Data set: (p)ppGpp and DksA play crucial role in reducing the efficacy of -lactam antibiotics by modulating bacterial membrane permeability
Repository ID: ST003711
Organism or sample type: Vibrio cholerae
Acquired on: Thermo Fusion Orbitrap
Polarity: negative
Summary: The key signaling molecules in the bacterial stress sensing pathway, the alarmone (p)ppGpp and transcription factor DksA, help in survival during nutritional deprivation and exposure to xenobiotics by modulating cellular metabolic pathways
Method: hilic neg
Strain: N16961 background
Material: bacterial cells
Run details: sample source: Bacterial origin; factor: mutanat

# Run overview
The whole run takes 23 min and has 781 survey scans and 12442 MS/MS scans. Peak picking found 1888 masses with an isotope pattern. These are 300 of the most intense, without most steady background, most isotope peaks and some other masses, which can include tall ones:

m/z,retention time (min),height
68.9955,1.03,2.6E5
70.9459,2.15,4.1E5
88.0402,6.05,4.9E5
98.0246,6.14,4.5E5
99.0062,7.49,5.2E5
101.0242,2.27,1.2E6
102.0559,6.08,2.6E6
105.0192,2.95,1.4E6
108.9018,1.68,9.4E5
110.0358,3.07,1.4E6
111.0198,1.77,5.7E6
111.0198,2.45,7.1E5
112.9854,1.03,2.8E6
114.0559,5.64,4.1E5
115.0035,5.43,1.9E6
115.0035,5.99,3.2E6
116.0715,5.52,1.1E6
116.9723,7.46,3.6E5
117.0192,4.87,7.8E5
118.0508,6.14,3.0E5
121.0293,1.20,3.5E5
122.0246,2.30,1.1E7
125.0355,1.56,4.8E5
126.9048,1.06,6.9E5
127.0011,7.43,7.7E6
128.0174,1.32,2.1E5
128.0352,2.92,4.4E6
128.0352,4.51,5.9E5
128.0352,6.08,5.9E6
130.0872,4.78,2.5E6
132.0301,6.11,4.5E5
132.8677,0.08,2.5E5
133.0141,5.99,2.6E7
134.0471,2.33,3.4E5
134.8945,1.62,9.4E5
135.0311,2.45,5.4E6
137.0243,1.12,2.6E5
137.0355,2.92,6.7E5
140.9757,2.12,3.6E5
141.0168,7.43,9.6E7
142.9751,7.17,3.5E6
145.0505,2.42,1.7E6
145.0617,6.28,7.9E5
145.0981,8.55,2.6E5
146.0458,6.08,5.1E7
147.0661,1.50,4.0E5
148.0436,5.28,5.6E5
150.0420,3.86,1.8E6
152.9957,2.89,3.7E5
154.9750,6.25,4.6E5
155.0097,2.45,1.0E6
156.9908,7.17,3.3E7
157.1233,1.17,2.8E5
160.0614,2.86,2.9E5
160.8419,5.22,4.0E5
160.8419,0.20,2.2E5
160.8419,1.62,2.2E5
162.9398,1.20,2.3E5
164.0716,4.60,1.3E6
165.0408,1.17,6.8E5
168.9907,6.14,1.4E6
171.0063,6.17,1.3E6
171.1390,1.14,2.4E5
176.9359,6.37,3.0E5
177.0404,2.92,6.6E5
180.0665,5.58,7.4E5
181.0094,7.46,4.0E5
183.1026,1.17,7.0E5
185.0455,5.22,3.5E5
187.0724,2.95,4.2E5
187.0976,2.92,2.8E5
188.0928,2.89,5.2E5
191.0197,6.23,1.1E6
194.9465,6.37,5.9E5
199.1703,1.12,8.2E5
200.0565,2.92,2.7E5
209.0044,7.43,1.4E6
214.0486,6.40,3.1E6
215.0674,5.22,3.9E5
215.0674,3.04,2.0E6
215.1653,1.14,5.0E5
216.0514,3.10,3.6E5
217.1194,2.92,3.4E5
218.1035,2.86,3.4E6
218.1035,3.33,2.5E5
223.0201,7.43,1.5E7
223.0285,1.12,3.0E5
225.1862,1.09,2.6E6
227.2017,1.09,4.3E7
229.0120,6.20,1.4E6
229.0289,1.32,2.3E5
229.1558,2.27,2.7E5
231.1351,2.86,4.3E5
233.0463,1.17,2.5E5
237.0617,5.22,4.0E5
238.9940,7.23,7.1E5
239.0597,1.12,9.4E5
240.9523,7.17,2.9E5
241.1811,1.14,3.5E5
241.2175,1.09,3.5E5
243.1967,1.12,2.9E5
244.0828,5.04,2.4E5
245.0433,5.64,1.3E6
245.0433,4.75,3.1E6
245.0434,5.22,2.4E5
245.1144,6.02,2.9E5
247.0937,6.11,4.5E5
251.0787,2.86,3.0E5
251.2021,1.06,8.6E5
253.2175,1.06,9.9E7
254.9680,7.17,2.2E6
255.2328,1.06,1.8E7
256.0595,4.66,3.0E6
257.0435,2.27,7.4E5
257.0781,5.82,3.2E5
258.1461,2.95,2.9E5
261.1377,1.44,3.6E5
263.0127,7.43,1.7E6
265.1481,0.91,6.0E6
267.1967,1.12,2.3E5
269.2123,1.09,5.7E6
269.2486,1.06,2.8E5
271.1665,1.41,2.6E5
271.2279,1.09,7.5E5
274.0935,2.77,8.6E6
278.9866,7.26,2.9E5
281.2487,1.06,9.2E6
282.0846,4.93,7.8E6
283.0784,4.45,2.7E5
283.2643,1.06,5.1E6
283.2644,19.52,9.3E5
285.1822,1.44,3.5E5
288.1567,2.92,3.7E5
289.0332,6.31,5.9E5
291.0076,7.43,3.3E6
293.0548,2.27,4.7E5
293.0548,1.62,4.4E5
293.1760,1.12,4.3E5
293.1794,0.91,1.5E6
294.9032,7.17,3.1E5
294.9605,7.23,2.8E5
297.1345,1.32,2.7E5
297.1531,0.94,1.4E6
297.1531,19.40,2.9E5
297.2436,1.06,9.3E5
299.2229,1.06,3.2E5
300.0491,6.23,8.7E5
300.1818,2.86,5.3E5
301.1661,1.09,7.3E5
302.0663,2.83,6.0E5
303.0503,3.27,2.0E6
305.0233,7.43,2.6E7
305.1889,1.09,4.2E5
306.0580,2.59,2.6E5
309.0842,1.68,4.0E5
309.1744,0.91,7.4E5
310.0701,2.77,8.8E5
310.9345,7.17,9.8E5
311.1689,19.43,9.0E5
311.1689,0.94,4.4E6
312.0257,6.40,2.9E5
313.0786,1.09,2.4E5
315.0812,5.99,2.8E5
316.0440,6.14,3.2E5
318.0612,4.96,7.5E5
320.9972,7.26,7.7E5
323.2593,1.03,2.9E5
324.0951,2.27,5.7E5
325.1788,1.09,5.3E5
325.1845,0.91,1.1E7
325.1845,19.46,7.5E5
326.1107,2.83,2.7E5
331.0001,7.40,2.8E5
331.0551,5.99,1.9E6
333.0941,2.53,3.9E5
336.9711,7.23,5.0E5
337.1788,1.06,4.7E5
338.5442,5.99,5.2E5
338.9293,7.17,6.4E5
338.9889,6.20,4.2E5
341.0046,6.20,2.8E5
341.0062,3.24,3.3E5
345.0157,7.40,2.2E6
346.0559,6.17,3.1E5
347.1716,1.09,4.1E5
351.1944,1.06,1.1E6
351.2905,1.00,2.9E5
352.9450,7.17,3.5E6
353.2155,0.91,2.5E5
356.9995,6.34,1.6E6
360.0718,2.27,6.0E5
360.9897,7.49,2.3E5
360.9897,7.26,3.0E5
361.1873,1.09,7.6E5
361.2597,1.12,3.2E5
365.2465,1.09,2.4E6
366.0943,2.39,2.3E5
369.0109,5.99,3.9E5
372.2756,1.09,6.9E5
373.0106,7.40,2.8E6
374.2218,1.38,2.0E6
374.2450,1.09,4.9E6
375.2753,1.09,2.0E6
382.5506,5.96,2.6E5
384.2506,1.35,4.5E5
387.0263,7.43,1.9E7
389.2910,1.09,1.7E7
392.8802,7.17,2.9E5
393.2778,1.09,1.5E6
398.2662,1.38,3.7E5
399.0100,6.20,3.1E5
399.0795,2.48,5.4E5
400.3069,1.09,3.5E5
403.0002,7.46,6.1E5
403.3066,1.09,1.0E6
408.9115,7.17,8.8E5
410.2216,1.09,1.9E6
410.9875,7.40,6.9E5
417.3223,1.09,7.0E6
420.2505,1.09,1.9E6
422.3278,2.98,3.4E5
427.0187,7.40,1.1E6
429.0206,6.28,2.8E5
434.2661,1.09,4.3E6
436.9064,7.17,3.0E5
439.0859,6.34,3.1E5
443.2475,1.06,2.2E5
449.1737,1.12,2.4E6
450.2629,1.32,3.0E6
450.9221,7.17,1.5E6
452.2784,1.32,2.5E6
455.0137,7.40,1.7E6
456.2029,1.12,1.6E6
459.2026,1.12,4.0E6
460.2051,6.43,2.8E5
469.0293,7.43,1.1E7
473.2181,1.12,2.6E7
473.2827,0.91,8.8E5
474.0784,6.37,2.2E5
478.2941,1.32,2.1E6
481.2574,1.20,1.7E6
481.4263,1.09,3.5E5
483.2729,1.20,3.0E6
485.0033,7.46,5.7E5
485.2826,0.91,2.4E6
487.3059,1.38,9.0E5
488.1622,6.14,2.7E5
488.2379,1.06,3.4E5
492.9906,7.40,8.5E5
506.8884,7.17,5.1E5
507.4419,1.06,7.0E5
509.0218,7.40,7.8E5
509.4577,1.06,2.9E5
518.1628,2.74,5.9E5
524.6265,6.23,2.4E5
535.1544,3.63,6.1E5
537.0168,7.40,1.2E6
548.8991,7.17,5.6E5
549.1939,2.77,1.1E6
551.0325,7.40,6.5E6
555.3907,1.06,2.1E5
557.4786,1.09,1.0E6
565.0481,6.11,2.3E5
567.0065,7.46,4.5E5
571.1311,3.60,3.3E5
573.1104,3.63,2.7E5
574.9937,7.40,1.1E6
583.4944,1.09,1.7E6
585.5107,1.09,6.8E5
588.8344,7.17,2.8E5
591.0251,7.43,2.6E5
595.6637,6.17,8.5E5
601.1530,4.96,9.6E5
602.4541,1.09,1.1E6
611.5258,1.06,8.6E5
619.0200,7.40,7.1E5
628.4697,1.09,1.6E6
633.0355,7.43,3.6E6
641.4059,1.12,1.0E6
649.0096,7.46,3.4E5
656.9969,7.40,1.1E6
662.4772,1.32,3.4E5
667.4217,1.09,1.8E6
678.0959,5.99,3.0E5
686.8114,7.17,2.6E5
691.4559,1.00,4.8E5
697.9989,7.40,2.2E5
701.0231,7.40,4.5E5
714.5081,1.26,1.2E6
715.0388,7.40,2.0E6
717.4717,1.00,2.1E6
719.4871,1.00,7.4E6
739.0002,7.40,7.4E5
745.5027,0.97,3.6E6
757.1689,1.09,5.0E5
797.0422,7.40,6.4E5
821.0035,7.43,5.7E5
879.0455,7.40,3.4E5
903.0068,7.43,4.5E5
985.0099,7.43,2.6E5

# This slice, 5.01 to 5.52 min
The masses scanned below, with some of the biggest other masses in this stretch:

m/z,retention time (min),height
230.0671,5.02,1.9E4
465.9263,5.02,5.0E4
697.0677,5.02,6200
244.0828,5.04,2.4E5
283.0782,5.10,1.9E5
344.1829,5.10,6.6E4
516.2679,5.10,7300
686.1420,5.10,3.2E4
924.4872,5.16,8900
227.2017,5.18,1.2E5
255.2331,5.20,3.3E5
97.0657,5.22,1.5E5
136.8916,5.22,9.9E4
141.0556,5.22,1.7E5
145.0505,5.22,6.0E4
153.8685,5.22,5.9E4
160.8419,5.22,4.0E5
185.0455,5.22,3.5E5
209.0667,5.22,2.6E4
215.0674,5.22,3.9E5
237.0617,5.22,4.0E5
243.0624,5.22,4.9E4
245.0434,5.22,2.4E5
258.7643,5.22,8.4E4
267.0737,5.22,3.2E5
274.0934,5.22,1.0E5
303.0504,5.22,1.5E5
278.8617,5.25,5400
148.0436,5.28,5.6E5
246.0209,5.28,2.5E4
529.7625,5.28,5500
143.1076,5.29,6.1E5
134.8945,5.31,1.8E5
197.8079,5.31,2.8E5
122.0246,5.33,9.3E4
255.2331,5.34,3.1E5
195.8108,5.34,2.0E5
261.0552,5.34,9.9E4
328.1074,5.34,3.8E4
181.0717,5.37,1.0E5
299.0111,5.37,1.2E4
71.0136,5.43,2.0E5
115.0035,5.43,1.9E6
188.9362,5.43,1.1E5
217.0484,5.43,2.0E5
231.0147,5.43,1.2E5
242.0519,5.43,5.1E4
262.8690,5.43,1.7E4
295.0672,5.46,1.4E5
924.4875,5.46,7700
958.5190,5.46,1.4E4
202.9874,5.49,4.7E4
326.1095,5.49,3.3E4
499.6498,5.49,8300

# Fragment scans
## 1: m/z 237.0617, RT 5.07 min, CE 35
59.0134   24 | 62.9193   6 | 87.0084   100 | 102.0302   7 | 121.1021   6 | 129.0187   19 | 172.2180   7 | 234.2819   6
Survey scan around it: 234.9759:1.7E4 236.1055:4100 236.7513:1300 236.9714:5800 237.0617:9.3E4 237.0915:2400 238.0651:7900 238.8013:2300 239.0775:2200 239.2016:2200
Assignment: Ion formula C8H13O8-; adduct and structure open. (p = 0.99).
Annotated peaks:
- 129.0187 C5H5O4-
- 87.0084 C3H3O3-
- 59.0134 C2H3O2-

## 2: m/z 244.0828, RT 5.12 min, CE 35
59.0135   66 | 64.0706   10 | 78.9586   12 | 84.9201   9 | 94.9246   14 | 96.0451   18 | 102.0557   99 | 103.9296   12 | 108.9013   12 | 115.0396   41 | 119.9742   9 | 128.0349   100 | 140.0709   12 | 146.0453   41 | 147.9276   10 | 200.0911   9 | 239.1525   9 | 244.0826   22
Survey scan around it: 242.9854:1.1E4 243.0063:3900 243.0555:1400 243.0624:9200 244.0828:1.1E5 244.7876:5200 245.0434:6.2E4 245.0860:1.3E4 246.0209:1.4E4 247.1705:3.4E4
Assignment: Ion formula C10H14NO6-; adduct and structure open. (p = 1.00). Likely class: Carboxylic acids and derivatives.
Annotated peaks:
- 244.0826 precursor
- 146.0453 C5H8NO4- loss of C5H6O2
- 140.0709 C7H10NO2-
- 128.0349 C5H6NO3-
- 115.0396 C5H7O3-
- 102.0557 C4H8NO2-
- 96.0451 C5H6NO-
- 59.0135 C2H3O2-

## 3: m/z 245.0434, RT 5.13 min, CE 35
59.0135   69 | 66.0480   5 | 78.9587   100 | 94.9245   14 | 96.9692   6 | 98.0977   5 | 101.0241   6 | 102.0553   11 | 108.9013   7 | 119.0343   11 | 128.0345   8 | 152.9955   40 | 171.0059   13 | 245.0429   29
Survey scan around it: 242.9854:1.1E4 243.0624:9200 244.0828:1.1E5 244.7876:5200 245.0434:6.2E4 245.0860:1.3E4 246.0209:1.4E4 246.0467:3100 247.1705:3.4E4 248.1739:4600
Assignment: Ion formula C6H14O8P-; adduct and structure open. (p = 0.97). Likely class: Organic phosphoric acids and derivatives.
Annotated peaks:
- 245.0429 precursor
- 171.0059 C3H8O6P- loss of C3H6O2
- 152.9955 C3H6O5P- loss of C3H8O3
- 119.0343 C4H7O4-
- 101.0241 C4H5O3-
- 96.9692 H2O4P-
- 78.9587 O3P-
- 59.0135 C2H3O2-

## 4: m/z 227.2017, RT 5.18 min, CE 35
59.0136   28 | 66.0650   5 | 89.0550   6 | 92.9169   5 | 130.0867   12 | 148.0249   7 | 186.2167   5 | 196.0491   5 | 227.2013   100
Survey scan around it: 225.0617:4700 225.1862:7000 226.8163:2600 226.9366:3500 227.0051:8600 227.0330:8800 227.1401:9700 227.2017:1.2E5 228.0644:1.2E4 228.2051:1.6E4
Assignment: Ion formula C14H27O2-; adduct and structure open.

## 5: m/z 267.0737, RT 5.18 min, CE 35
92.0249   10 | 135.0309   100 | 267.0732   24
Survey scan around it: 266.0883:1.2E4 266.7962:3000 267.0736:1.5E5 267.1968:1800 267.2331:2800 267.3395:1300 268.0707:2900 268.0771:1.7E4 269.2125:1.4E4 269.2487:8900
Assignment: Ion C10H11N4O5-, likely [M-H]- of C10H12N4O5; structure open. (p = 0.97).
Annotated peaks:
- 267.0732 precursor
- 135.0309 C5H3N4O-
- 92.0249 C4H2N3-
Chance of each structure for C10H12N4O5 [M-H]-:
- 0.26 Allopurinol riboside, OCC1OC(n2ncc3c(O)ncnc32)C(O)C1O
- 0.14 Inosine, O=c1nc[nH]c2c1ncn2C1OC(CO)C(O)C1O
- 0.06 O=c1ncn(C2OC(CO)C(O)C2O)c2nc[nH]c12
- 0.54 none of these

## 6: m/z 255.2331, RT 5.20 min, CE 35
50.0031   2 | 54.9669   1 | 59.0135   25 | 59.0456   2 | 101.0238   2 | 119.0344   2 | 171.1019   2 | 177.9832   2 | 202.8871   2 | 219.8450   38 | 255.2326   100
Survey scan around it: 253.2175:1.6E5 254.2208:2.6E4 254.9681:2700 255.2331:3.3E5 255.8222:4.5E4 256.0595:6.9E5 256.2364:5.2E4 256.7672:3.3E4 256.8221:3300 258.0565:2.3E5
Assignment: Ion C16H31O2-, likely [M-H]- of C16H32O2; structure open.

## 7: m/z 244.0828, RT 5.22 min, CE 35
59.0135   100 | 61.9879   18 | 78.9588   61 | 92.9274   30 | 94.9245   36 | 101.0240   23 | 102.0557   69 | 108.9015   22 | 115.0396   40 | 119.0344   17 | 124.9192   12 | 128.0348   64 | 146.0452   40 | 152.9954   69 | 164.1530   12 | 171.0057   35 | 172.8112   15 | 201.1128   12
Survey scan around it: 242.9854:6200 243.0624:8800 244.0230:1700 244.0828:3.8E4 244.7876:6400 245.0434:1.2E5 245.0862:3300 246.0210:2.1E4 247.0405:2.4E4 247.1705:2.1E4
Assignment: Ion formula C10H14NO6-; adduct and structure open. (p = 1.00). Likely class: Carboxylic acids and derivatives.
Annotated peaks:
- 146.0452 C5H8NO4- loss of C5H6O2
- 128.0348 C5H6NO3-
- 119.0344 C4H7O4-
- 115.0396 C5H7O3-
- 102.0557 C4H8NO2-
- 101.0240 C4H5O3-
- 59.0135 C2H3O2-

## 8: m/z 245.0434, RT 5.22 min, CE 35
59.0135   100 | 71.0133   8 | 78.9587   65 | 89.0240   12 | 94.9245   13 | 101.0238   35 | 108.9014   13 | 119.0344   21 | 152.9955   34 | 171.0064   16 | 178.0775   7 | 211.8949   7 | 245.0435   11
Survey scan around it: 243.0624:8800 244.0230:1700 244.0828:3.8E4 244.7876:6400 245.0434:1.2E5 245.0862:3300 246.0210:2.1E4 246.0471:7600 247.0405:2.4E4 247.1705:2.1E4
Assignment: Ion formula C6H14O8P-; adduct and structure open. (p = 0.97). Likely class: Organic phosphoric acids and derivatives.
Annotated peaks:
- 245.0435 precursor
- 171.0064 C3H8O6P- loss of C3H6O2
- 152.9955 C3H6O5P- loss of C3H8O3
- 119.0344 C4H7O4-
- 101.0238 C4H5O3-
- 89.0240 C3H5O3-
- 78.9587 O3P-
- 71.0133 C3H3O2-
- 59.0135 C2H3O2-

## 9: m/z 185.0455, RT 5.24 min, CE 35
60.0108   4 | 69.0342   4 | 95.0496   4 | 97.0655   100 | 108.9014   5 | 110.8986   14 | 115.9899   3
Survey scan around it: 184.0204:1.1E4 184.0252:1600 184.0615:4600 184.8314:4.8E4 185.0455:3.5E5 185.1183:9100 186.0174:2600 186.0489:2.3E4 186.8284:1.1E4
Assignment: Ion C8H9O5-, likely [M-H]- of C8H10O5; structure open. (p = 0.95).
Annotated peaks:
- 97.0655 C6H9O- loss of C2O4
- 95.0496 C6H7O- loss of C2H2O4
Chance of each structure for C8H10O5 [M-H]-:
- 0.10 3-(2-hydroxy-4-methyl-5-oxo-2H-furan-3-yl)propanoic acid, CC1=C(CCC(=O)O)C(O)OC1=O
- 0.90 none of these

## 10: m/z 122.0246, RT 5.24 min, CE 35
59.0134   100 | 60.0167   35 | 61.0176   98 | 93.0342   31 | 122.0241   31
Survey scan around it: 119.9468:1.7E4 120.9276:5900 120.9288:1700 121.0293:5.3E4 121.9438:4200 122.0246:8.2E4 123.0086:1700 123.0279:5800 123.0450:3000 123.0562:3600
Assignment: Tentative composition C6H4NO2-. This scan alone may not settle the call.

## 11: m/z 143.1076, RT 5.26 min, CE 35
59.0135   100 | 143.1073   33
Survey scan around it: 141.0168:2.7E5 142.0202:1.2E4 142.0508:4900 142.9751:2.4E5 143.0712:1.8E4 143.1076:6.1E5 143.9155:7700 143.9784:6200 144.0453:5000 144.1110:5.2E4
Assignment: Ion C8H15O2-, likely [M-H]- of C8H16O2; structure open. (p = 0.79).
Annotated peaks:
- 143.1073 precursor
- 59.0135 C2H3O2- loss of C6H12
Chance of each structure for C8H16O2 [M-H]-:
- 0.09 Hexyl acetate, CCCCCCOC(C)=O
- 0.09 octanoate, CCCCCCCC(=O)O
- 0.82 none of these

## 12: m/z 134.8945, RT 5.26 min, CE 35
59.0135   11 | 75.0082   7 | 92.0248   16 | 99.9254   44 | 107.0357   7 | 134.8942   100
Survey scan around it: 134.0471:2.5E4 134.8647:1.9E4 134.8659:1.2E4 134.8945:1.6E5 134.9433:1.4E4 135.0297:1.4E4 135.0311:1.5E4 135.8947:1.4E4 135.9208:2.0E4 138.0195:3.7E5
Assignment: Formula: undetermined. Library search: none.

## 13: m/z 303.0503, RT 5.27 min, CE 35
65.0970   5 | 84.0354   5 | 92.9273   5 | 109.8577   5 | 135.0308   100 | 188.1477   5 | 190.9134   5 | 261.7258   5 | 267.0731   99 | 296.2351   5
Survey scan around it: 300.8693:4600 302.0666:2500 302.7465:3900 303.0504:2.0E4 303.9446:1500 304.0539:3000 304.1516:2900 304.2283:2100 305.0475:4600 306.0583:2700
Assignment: Elutes with scan 5, and together they fit one molecule, C10H12N4O5, as [M-H]- there and [M+Cl]- here. The ion is then C10H12ClN4O5-.
Annotated peaks:
- 267.0731 C10H11N4O5- loss of HCl
- 135.0308 C5H3N4O-
Chance of each structure for C10H12N4O5 [M+Cl]-:
- 0.21 Inosine, O=c1nc[nH]c2c1ncn2C1OC(CO)C(O)C1O
- 0.06 Allopurinol riboside, OCC1OC(n2ncc3c(O)ncnc32)C(O)C1O
- 0.73 none of these

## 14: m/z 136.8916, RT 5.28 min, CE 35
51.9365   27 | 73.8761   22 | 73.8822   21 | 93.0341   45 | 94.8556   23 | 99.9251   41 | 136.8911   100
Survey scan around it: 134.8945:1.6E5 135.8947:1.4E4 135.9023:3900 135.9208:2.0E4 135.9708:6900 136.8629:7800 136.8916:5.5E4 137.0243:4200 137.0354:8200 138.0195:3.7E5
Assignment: Likely inorganic or metal-containing ion. (p = 0.65)

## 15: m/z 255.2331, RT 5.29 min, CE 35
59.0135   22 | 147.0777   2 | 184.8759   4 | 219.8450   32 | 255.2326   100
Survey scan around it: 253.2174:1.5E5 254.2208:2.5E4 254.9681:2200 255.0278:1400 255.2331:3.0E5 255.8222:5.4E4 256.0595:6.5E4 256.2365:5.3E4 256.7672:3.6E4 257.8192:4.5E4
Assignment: Ion C16H31O2-, likely [M-H]- of C16H32O2; structure open.

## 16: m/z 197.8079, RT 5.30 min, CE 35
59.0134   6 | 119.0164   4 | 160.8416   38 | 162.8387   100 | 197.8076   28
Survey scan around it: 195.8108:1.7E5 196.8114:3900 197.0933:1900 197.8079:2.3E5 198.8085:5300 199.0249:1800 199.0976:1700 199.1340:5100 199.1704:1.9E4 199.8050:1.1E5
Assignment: Likely inorganic or metal-containing ion. (p = 0.80)

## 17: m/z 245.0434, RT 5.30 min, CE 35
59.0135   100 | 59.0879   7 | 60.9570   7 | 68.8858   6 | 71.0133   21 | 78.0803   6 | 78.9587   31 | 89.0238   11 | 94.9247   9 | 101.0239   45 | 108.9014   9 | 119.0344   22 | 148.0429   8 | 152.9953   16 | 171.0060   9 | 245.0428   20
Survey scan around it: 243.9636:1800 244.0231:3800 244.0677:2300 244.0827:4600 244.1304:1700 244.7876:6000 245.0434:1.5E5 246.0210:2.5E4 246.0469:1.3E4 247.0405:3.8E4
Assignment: Tentatively glycero-3-phospho-(1'-glycerol), O=P(O)(OCC(O)CO)OCC(O)CO (C6H15O8P, [M-H]-). This scan alone may not settle the call. (p = 0.53).
Annotated peaks:
- 245.0428 precursor
- 171.0060 C3H8O6P- loss of C3H6O2
- 152.9953 C3H6O5P- loss of C3H8O3
- 119.0344 C4H7O4-
- 101.0239 C4H5O3-
- 89.0238 C3H5O3-
- 78.9587 O3P-
- 71.0133 C3H3O2-
- 59.0135 C2H3O2-
Chance of each structure for C6H15O8P [M-H]-:
- 0.53 glycero-3-phospho-(1'-glycerol), O=P(O)(OCC(O)CO)OCC(O)CO
- 0.47 none of these

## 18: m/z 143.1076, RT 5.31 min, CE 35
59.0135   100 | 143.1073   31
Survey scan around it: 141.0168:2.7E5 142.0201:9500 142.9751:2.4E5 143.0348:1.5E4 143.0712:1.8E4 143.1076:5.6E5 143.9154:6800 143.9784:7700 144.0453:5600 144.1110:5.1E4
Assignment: Ion C8H15O2-, likely [M-H]- of C8H16O2; structure open. (p = 0.80).
Annotated peaks:
- 143.1073 precursor
- 59.0135 C2H3O2- loss of C6H12
Chance of each structure for C8H16O2 [M-H]-:
- 0.25 Hexyl acetate, CCCCCCOC(C)=O
- 0.75 none of these

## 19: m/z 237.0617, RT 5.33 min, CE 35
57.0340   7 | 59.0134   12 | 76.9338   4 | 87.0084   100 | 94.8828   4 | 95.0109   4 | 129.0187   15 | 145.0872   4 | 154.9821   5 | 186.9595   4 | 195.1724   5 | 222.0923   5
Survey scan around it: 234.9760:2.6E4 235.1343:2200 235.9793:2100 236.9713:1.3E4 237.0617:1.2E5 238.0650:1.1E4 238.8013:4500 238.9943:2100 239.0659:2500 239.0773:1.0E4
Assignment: Ion C8H13O8-, likely [M-H]- of C8H14O8; structure open. (p = 0.92).
Annotated peaks:
- 129.0187 C5H5O4-
- 87.0084 C3H3O3-
- 59.0134 C2H3O2-
- 57.0340 C3H5O-
Chance of each structure for C8H14O8 [M-H]-:
- 0.52 O=C(O)C(=O)CC(O)C(O)C(O)C(O)CO
- 0.26 3-Deoxy-manno-oct-2-ulosonic acid, O=C(O)C1(O)CC(O)C(O)C(C(O)CO)O1
- 0.22 none of these

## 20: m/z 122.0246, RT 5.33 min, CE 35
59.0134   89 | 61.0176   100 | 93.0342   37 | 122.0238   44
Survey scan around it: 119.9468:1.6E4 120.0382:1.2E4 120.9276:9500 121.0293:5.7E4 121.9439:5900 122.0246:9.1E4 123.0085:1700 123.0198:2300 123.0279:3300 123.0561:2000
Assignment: Tentative composition C6H4NO2-. This scan alone may not settle the call.

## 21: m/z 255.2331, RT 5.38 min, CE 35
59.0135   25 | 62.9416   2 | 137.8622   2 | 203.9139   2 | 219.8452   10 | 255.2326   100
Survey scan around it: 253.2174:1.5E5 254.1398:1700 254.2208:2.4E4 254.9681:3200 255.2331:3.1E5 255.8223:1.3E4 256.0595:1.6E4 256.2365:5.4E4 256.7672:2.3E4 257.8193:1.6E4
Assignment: Ion C16H31O2-, likely [M-H]- of C16H32O2; structure open. (p = 0.73).
Annotated peaks:
- 255.2326 precursor
- 59.0135 C2H3O2-

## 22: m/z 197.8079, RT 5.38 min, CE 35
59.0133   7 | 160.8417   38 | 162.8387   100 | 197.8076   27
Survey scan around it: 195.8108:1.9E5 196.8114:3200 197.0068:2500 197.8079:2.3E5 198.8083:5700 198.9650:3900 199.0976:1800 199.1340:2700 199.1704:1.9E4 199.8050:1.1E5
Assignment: Likely inorganic or metal-containing ion. (p = 0.80)

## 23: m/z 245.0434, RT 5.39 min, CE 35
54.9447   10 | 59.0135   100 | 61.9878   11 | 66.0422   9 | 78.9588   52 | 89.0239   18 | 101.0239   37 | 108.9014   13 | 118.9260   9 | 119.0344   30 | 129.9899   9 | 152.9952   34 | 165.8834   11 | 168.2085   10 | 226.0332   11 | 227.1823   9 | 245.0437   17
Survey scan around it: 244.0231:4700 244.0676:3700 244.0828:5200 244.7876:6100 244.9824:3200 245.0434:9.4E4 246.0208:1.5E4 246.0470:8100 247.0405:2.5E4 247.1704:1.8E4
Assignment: Ion formula C6H14O8P-; adduct and structure open. This scan alone may not settle the call. (p = 0.95).
Annotated peaks:
- 245.0437 precursor
- 152.9952 C3H6O5P- loss of C3H8O3
- 119.0344 C4H7O4-
- 101.0239 C4H5O3-
- 89.0239 C3H5O3-
- 78.9588 O3P-
- 59.0135 C2H3O2-

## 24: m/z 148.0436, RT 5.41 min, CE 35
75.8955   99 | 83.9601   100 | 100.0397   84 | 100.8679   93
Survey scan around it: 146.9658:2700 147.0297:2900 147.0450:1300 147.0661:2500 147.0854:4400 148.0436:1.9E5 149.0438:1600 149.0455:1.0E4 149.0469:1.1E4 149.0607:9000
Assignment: Tentative composition C5H10NO2S-. This scan alone may not settle the call. Some main peaks are unassigned, so the spectrum may be mixed.

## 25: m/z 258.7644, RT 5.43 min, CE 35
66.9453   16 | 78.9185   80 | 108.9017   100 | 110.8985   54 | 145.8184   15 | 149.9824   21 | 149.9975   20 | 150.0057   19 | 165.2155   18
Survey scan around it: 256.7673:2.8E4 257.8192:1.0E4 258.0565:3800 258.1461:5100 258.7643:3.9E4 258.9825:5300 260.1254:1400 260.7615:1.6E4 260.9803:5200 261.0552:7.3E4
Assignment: Likely inorganic or metal-containing ion. (p = 0.80)

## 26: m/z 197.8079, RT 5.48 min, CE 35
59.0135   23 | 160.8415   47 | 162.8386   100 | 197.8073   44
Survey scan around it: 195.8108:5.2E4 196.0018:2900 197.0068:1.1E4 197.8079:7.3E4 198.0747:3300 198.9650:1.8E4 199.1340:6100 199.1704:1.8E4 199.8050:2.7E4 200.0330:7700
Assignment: Likely inorganic or metal-containing ion. (p = 0.80)

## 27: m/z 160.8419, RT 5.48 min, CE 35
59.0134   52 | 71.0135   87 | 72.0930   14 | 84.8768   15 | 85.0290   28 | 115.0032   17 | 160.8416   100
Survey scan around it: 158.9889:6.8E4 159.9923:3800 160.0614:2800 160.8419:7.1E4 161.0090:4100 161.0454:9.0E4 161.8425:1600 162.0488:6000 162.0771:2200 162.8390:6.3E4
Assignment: Formula: undetermined. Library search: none. The spectrum may be mixed.

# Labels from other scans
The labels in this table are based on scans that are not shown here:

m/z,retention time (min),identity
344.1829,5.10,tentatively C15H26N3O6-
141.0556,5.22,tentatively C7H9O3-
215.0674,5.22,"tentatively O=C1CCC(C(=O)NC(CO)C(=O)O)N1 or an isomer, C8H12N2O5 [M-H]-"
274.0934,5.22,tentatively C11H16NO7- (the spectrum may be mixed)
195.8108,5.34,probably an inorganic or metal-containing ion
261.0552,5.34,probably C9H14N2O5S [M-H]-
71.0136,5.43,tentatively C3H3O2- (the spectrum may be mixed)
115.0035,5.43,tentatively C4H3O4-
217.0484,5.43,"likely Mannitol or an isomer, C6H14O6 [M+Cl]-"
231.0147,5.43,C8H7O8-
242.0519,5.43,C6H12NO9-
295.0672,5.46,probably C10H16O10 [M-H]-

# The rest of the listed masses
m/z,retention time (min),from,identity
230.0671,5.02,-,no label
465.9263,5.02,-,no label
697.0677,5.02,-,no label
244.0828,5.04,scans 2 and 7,C10H14NO6-
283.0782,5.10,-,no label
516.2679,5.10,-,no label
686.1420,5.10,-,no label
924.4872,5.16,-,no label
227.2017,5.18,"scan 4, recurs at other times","probably C14H27O2- (perhaps background, or a peak's tail)"
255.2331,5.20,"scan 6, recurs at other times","probably C16H32O2 [M-H]- (perhaps background, or a peak's tail)"
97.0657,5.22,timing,probably an in-source fragment of the molecule that gives 185.0455 (C8H10O5)
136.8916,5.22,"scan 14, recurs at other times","probably an inorganic or metal-containing ion (perhaps background, or a peak's tail)"
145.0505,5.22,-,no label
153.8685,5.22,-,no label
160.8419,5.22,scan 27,no label
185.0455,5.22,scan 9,probably C8H10O5 [M-H]-
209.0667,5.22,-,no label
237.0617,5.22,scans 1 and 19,probably C8H14O8 [M-H]-
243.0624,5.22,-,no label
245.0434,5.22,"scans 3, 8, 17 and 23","tentatively glycero-3-phospho-(1'-glycerol), C6H15O8P [M-H]-"
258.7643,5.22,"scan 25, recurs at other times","probably an inorganic or metal-containing ion (perhaps background, or a peak's tail)"
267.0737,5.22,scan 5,probably C10H12N4O5 [M-H]-
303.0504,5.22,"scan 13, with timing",probably [M+Cl]- of the molecule that gives 267.0737 (C10H12N4O5)
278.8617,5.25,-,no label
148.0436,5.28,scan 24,tentatively C5H10NO2S- (the spectrum may be mixed)
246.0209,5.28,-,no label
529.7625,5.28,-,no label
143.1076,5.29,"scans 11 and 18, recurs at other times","probably C8H16O2 [M-H]- (perhaps background, or a peak's tail)"
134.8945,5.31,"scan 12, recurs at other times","no label (perhaps background, or a peak's tail)"
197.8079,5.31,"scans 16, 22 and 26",probably an inorganic or metal-containing ion
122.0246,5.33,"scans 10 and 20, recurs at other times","tentatively C6H4NO2- (perhaps background, or a peak's tail)"
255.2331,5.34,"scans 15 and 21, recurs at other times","probably C16H32O2 [M-H]- (perhaps background, or a peak's tail)"
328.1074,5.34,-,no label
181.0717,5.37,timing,probably [M-H]- of the molecule that gives 217.0484 (likely Mannitol or an isomer)
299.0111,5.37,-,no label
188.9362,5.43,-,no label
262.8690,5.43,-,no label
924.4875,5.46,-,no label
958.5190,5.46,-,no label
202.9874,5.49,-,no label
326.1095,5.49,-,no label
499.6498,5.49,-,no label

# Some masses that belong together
- At 5.22 min, 2 masses probably come from one molecule, C8H10O5: 185.0455 [M-H]- and 97.0657 fragment.
- At 5.22 min, 2 masses probably come from one molecule, C10H12N4O5: 267.0737 [M-H]- and 303.0504 [M+Cl]-.
- At 5.43 min, 2 masses probably come from one molecule, likely Mannitol or an isomer (C6H14O6): 217.0484 [M+Cl]- and 181.0717 [M-H]-.